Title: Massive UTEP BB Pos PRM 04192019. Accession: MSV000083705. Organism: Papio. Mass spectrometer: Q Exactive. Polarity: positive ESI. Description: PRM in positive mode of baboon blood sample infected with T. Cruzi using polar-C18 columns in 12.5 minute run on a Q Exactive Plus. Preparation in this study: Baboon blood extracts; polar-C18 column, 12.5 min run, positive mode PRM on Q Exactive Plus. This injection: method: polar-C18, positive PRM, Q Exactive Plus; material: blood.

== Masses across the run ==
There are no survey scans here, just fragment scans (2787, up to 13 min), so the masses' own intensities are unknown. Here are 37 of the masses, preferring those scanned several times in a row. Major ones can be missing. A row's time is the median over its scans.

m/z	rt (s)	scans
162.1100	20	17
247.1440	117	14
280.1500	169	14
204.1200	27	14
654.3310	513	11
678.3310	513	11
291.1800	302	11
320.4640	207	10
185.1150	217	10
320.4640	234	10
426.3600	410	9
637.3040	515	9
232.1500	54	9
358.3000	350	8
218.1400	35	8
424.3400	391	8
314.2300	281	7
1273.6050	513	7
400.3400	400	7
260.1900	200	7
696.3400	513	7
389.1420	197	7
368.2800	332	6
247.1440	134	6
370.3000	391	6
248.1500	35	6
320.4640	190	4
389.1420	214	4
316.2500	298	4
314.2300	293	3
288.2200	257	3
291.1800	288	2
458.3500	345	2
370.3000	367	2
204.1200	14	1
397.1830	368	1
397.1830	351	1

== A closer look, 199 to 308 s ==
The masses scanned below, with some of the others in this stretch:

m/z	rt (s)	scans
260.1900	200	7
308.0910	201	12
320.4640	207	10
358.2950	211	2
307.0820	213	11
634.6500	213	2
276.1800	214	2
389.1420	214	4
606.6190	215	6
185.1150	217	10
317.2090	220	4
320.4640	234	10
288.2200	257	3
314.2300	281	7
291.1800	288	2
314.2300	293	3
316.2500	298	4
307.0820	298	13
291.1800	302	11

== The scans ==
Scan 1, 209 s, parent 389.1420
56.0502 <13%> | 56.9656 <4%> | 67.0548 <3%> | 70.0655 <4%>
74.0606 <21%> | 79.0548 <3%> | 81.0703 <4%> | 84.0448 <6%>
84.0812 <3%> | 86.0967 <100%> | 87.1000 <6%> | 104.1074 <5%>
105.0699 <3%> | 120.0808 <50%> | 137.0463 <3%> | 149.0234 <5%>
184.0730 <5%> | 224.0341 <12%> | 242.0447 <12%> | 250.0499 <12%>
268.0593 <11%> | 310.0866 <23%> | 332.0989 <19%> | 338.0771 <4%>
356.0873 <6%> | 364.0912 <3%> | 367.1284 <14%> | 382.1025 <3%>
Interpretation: Fragments with one fitting formula: 104.1074 C5H14NO+, 86.0967 C5H12N+, 84.0448 C4H6NO+, 74.0606 C3H8NO+, 56.0502 C3H6N+.

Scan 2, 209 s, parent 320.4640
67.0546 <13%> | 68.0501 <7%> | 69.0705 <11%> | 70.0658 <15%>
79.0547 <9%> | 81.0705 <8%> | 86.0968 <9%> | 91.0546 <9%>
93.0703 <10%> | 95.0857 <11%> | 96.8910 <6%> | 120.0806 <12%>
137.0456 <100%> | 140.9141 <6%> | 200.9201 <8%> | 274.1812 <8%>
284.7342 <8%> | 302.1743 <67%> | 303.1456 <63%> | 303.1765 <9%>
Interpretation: Fragments with one fitting formula: 95.0857 C7H11+, 93.0703 C7H9+, 91.0546 C7H7+, 86.0968 C5H12N+, 81.0705 C6H9+, 79.0547 C6H7+, 70.0658 C4H8N+, 69.0705 C5H9+, 68.0501 C4H6N+, 67.0546 C5H7+.

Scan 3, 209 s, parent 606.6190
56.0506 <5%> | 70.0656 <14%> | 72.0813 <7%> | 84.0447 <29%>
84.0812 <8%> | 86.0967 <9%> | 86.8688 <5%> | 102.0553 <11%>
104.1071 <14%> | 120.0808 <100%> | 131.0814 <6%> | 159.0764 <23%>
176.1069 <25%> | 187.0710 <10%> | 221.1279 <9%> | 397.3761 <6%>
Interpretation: Formula candidates: C40H80NO2+, score 0.82. Under C40H80NO2+: peaks explained: 120.0808 C8H10N+, 104.1071 C5H14NO+, 102.0553 C4H8NO2+, 86.0967 C5H12N+, 84.0812 C5H10N+, 84.0447 C4H6NO+, 72.0813 C4H10N+, 70.0656 C4H8N+, 56.0506 C3H6N+.

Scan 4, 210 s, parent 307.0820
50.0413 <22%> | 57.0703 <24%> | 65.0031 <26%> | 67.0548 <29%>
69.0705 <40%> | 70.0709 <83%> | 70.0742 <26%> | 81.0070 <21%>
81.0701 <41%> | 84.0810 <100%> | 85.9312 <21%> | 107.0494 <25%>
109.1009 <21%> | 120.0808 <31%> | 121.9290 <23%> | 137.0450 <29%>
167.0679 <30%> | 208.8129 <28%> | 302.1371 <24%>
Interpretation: Fragments with one fitting formula: 84.0810 C5H10N+, 81.0701 C6H9+, 69.0705 C5H9+, 67.0548 C5H7+, 57.0703 C4H9+.

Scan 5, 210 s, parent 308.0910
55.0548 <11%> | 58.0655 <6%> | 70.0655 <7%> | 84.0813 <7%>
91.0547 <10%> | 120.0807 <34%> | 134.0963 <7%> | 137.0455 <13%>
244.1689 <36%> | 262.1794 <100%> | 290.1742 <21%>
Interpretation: Ion formula probably C17H11N5Na+. A better scan would help confirm this.

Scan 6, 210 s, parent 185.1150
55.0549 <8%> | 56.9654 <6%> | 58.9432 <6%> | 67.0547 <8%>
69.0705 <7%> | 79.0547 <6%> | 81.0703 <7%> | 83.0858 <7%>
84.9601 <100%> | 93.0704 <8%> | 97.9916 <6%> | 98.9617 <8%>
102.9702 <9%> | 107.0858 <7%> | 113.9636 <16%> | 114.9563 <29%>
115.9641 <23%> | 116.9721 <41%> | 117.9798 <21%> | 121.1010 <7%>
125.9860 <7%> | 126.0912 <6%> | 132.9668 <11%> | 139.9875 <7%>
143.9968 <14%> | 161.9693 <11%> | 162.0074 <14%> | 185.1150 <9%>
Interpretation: Likely inorganic or metal-containing ion. A better scan would help confirm this.

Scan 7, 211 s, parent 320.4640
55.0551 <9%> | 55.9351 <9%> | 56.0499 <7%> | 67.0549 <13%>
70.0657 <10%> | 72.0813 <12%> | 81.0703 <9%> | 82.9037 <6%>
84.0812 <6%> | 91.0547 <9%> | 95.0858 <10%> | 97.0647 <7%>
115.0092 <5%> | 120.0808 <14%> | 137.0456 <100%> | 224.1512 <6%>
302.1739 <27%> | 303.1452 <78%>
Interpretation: Fragments with one fitting formula: 95.0858 C7H11+, 91.0547 C7H7+, 84.0812 C5H10N+, 81.0703 C6H9+, 72.0813 C4H10N+, 70.0657 C4H8N+, 67.0549 C5H7+, 56.0499 C3H6N+, 55.0551 C4H7+.

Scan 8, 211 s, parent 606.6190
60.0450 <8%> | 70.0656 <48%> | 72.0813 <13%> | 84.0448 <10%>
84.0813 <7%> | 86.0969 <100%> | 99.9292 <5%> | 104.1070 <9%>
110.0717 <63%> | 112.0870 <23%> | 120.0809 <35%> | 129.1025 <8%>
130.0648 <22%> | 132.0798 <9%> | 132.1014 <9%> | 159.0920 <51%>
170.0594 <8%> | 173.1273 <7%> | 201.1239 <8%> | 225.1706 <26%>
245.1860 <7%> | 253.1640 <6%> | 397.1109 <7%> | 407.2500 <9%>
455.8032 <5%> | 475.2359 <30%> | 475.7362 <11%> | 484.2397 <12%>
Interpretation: Fragments with one fitting formula: 120.0809 C8H10N+, 104.1070 C5H14NO+, 86.0969 C5H12N+, 84.0813 C5H10N+, 84.0448 C4H6NO+, 72.0813 C4H10N+, 70.0656 C4H8N+, 60.0450 C2H6NO+.

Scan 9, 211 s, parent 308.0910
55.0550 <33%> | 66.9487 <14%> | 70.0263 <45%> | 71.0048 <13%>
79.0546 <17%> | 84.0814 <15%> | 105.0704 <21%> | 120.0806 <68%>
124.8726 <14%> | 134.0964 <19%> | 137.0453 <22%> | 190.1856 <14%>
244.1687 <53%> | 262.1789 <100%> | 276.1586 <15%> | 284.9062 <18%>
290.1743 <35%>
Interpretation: Ion formula probably C17H11N5Na+. A better scan would help confirm this.

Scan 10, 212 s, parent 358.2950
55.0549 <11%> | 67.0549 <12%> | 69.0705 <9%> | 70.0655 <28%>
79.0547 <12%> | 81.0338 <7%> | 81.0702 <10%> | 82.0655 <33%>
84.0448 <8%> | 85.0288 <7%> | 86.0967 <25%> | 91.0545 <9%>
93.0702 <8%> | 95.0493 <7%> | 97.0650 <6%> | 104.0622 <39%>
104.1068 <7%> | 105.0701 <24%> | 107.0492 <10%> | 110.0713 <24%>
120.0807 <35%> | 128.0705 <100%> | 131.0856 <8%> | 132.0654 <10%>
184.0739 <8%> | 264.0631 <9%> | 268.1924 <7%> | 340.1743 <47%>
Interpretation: Ion formula probably C20H40NO4+. A better scan would help confirm this.
Assigned peaks: m/z 55.0549 C4H7+; m/z 67.0549 C5H7+; m/z 69.0705 C5H9+; m/z 70.0655 C4H8N+; m/z 79.0547 C6H7+; m/z 81.0338 C5H5O+; m/z 81.0702 C6H9+; m/z 82.0655 C5H8N+; m/z 84.0448 C4H6NO+; m/z 85.0288 C4H5O2+; m/z 86.0967 C5H12N+; m/z 91.0545 C7H7+; m/z 93.0702 C7H9+; m/z 95.0493 C6H7O+; m/z 97.0650 C6H9O+; m/z 104.1068 C5H14NO+; m/z 105.0701 C8H9+; m/z 107.0492 C7H7O+; m/z 120.0807 C8H10N+; m/z 128.0705 C6H10NO2+; m/z 131.0856 C10H11+; m/z 132.0654 C5H10NO3+

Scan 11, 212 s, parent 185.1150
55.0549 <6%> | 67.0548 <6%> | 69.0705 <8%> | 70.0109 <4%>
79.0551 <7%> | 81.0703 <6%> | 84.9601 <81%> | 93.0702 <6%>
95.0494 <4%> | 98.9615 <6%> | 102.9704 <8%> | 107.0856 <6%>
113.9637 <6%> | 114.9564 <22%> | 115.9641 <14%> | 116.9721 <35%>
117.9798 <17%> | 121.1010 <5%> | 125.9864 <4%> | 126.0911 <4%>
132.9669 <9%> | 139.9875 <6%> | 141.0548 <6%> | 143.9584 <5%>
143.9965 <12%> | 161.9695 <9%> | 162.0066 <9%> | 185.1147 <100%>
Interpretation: Likely inorganic or metal-containing ion. A better scan would help confirm this.

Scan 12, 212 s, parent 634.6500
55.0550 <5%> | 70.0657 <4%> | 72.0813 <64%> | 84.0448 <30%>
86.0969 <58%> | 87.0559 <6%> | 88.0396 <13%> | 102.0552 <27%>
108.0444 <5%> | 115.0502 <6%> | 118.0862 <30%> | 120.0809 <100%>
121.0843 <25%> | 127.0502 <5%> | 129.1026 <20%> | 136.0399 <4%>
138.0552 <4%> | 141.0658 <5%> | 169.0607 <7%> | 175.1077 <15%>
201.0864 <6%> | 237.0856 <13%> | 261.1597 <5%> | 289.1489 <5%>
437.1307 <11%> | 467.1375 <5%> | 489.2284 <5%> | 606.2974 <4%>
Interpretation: Formula candidates: C42H84NO2+, score 0.66. Under C42H84NO2+: fragment formulas: 120.0809 C8H10N+, 118.0862 C5H12NO2+, 102.0552 C4H8NO2+, 88.0396 C3H6NO2+, 86.0969 C5H12N+, 84.0448 C4H6NO+, 72.0813 C4H10N+, 70.0657 C4H8N+, 55.0550 C4H7+.

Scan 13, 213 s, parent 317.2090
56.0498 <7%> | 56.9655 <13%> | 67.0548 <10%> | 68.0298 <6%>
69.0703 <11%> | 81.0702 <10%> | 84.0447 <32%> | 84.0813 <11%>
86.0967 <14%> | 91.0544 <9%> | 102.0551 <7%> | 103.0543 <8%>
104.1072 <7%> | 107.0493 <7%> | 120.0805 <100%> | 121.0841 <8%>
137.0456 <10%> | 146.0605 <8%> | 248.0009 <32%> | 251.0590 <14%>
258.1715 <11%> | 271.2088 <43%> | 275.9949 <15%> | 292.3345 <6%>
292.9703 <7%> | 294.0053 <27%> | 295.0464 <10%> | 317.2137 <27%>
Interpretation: Fragments with one fitting formula: 104.1072 C5H14NO+, 103.0543 C8H7+, 102.0551 C4H8NO2+, 91.0544 C7H7+, 86.0967 C5H12N+, 84.0813 C5H10N+, 84.0447 C4H6NO+, 81.0702 C6H9+, 69.0703 C5H9+, 67.0548 C5H7+, 56.0498 C3H6N+.

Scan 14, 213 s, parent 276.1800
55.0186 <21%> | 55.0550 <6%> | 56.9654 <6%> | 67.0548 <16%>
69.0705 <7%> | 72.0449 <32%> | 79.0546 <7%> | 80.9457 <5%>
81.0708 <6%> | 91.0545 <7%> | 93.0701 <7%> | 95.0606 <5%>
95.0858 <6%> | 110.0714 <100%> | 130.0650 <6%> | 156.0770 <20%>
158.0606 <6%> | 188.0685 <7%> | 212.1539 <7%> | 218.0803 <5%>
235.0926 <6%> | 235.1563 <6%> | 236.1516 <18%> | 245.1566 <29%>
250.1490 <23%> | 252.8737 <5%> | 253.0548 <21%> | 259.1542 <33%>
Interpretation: Ion formula C13H26NO5+; adduct and structure open. A better scan would help confirm this.

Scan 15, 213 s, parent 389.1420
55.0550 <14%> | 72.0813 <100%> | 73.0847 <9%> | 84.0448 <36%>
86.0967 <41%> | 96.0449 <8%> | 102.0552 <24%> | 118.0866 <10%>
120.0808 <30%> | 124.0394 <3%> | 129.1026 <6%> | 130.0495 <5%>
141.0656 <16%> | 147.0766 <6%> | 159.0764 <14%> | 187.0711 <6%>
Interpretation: Fragments with one fitting formula: 118.0866 C5H12NO2+, 102.0552 C4H8NO2+, 86.0967 C5H12N+, 84.0448 C4H6NO+, 72.0813 C4H10N+, 55.0550 C4H7+.

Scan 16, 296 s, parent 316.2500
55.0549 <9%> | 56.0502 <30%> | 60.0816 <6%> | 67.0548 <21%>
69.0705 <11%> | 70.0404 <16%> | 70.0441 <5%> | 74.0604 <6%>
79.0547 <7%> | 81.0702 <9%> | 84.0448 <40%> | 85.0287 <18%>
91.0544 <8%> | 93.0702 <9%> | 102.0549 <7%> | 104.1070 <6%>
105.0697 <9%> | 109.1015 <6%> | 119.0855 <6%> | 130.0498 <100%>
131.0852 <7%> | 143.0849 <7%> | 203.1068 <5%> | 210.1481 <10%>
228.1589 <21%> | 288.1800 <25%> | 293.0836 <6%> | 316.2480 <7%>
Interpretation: Ion formula probably C17H34NO4+. A better scan would help confirm this.
Assigned peaks: m/z 55.0549 C4H7+; m/z 56.0502 C3H6N+; m/z 60.0816 C3H10N+; m/z 67.0548 C5H7+; m/z 69.0705 C5H9+; m/z 74.0604 C3H8NO+; m/z 79.0547 C6H7+; m/z 81.0702 C6H9+; m/z 84.0448 C4H6NO+; m/z 85.0287 C4H5O2+; m/z 91.0544 C7H7+; m/z 93.0702 C7H9+; m/z 102.0549 C4H8NO2+; m/z 104.1070 C5H14NO+; m/z 105.0697 C8H9+; m/z 109.1015 C8H13+; m/z 119.0855 C9H11+; m/z 130.0498 C5H8NO3+; m/z 131.0852 C10H11+; m/z 143.0849 C11H11+; m/z 228.1589 C12H22NO3+ (loss of C5H12O); m/z 316.2480 precursor

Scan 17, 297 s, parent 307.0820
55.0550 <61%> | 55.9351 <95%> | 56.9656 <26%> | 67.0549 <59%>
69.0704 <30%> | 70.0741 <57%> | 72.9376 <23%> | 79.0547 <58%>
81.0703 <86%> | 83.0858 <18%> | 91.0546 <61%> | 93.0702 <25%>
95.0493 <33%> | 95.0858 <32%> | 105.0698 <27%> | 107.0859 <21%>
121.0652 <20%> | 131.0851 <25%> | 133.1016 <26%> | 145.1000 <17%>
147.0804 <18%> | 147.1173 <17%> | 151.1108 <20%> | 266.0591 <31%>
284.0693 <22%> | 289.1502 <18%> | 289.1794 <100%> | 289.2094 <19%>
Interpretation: Ion formula probably C15H15O7+. The call may need more than this one scan.
Assigned peaks: m/z 55.0550 C4H7+; m/z 67.0549 C5H7+; m/z 69.0704 C5H9+; m/z 79.0547 C6H7+; m/z 81.0703 C6H9+; m/z 91.0546 C7H7+; m/z 93.0702 C7H9+; m/z 95.0493 C6H7O+; m/z 95.0858 C7H11+; m/z 105.0698 C8H9+; m/z 107.0859 C8H11+; m/z 121.0652 C8H9O+; m/z 131.0851 C10H11+; m/z 147.0804 C10H11O+

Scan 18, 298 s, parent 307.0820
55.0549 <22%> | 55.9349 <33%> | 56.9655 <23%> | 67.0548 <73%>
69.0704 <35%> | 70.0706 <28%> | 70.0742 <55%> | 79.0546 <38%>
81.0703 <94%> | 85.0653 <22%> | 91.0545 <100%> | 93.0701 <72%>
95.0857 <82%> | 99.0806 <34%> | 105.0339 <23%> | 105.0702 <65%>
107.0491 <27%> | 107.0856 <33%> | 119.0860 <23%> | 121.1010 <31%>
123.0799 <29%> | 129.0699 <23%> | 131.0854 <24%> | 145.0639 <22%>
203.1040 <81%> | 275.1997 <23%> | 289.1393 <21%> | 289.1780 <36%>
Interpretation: Fragments with one fitting formula: 119.0860 C9H11+, 107.0856 C8H11+, 105.0702 C8H9+, 95.0857 C7H11+, 93.0701 C7H9+, 91.0545 C7H7+, 81.0703 C6H9+, 79.0546 C6H7+, 69.0704 C5H9+, 67.0548 C5H7+, 55.0549 C4H7+. Formula candidates: C15H15O7+, score 0.36.

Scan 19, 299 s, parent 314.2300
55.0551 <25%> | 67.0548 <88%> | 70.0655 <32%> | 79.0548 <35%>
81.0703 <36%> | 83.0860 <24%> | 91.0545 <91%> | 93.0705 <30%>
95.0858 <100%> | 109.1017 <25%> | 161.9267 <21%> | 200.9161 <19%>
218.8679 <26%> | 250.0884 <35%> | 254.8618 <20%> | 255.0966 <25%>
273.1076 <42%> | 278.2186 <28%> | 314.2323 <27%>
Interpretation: Ion formula probably C17H32NO4+.
Assigned peaks: m/z 55.0551 C4H7+; m/z 67.0548 C5H7+; m/z 70.0655 C4H8N+; m/z 79.0548 C6H7+; m/z 81.0703 C6H9+; m/z 83.0860 C6H11+; m/z 91.0545 C7H7+; m/z 93.0705 C7H9+; m/z 95.0858 C7H11+; m/z 109.1017 C8H13+; m/z 314.2323 precursor

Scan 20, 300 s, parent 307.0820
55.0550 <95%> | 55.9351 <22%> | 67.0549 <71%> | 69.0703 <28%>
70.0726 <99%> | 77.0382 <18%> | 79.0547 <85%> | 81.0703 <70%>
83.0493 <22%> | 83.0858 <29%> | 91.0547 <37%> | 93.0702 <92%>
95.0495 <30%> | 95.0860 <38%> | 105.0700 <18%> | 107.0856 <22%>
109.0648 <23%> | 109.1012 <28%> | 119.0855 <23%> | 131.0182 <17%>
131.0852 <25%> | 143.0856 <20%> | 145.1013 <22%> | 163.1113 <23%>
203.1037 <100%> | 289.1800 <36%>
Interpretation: Ion formula probably C15H15O7+. The call may need more than this one scan.
Assigned peaks: m/z 55.0550 C4H7+; m/z 67.0549 C5H7+; m/z 69.0703 C5H9+; m/z 77.0382 C6H5+; m/z 79.0547 C6H7+; m/z 81.0703 C6H9+; m/z 83.0493 C5H7O+; m/z 91.0547 C7H7+; m/z 93.0702 C7H9+; m/z 95.0495 C6H7O+; m/z 95.0860 C7H11+; m/z 105.0700 C8H9+; m/z 107.0856 C8H11+; m/z 109.0648 C7H9O+; m/z 119.0855 C9H11+; m/z 131.0852 C10H11+; m/z 143.0856 C11H11+; m/z 145.1013 C11H13+

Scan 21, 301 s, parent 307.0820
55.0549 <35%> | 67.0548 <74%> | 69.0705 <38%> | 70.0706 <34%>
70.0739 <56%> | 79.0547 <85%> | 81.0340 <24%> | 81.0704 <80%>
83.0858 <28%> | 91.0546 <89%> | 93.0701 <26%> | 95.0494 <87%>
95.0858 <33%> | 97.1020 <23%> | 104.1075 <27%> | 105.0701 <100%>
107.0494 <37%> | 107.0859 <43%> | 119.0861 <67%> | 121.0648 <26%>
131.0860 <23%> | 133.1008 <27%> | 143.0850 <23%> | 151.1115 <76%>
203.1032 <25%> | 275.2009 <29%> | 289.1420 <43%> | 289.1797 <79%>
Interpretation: Ion formula probably C15H15O7+. The call may need more than this one scan.
Assigned peaks: m/z 55.0549 C4H7+; m/z 67.0548 C5H7+; m/z 69.0705 C5H9+; m/z 79.0547 C6H7+; m/z 81.0340 C5H5O+; m/z 81.0704 C6H9+; m/z 91.0546 C7H7+; m/z 93.0701 C7H9+; m/z 95.0494 C6H7O+; m/z 95.0858 C7H11+; m/z 105.0701 C8H9+; m/z 107.0494 C7H7O+; m/z 107.0859 C8H11+; m/z 119.0861 C9H11+; m/z 121.0648 C8H9O+; m/z 131.0860 C10H11+; m/z 143.0850 C11H11+

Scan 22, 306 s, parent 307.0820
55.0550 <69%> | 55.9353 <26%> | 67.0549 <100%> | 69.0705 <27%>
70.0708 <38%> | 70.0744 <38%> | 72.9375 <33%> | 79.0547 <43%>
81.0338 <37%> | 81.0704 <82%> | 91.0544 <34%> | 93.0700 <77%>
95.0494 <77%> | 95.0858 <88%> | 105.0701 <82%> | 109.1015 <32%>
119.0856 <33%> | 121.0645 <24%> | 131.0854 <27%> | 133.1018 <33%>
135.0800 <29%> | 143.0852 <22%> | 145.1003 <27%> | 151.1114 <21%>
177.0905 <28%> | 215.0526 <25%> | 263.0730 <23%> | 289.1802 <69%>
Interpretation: Ion formula probably C15H15O7+.
Assigned peaks: m/z 55.0550 C4H7+; m/z 67.0549 C5H7+; m/z 69.0705 C5H9+; m/z 79.0547 C6H7+; m/z 81.0338 C5H5O+; m/z 81.0704 C6H9+; m/z 91.0544 C7H7+; m/z 93.0700 C7H9+; m/z 95.0494 C6H7O+; m/z 95.0858 C7H11+; m/z 105.0701 C8H9+; m/z 119.0856 C9H11+; m/z 121.0645 C8H9O+; m/z 131.0854 C10H11+; m/z 135.0800 C9H11O+; m/z 143.0852 C11H11+; m/z 145.1003 C11H13+; m/z 177.0905 C11H13O2+

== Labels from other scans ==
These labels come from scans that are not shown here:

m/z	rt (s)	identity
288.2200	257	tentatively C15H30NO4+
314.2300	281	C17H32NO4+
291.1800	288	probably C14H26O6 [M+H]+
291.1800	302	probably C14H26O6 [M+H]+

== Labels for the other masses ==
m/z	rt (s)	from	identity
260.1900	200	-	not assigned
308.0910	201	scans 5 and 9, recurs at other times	tentatively C17H11N5Na+ (perhaps background, or a peak's tail)
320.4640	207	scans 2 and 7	not assigned
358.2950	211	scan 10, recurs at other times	tentatively C20H40NO4+ (perhaps background, or a peak's tail)
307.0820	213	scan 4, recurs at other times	not assigned (perhaps background, or a peak's tail)
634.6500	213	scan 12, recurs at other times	not assigned (perhaps background, or a peak's tail)
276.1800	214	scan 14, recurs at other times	probably C13H26NO5+ (perhaps background, or a peak's tail)
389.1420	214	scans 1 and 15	not assigned
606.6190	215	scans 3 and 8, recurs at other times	not assigned (perhaps background, or a peak's tail)
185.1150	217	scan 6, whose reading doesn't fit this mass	not assigned
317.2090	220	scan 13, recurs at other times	not assigned (perhaps background, or a peak's tail)
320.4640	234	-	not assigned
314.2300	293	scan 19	tentatively C17H32NO4+
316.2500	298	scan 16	tentatively C17H34NO4+
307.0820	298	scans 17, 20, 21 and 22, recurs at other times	tentatively C15H15O7+ (perhaps background, or a peak's tail)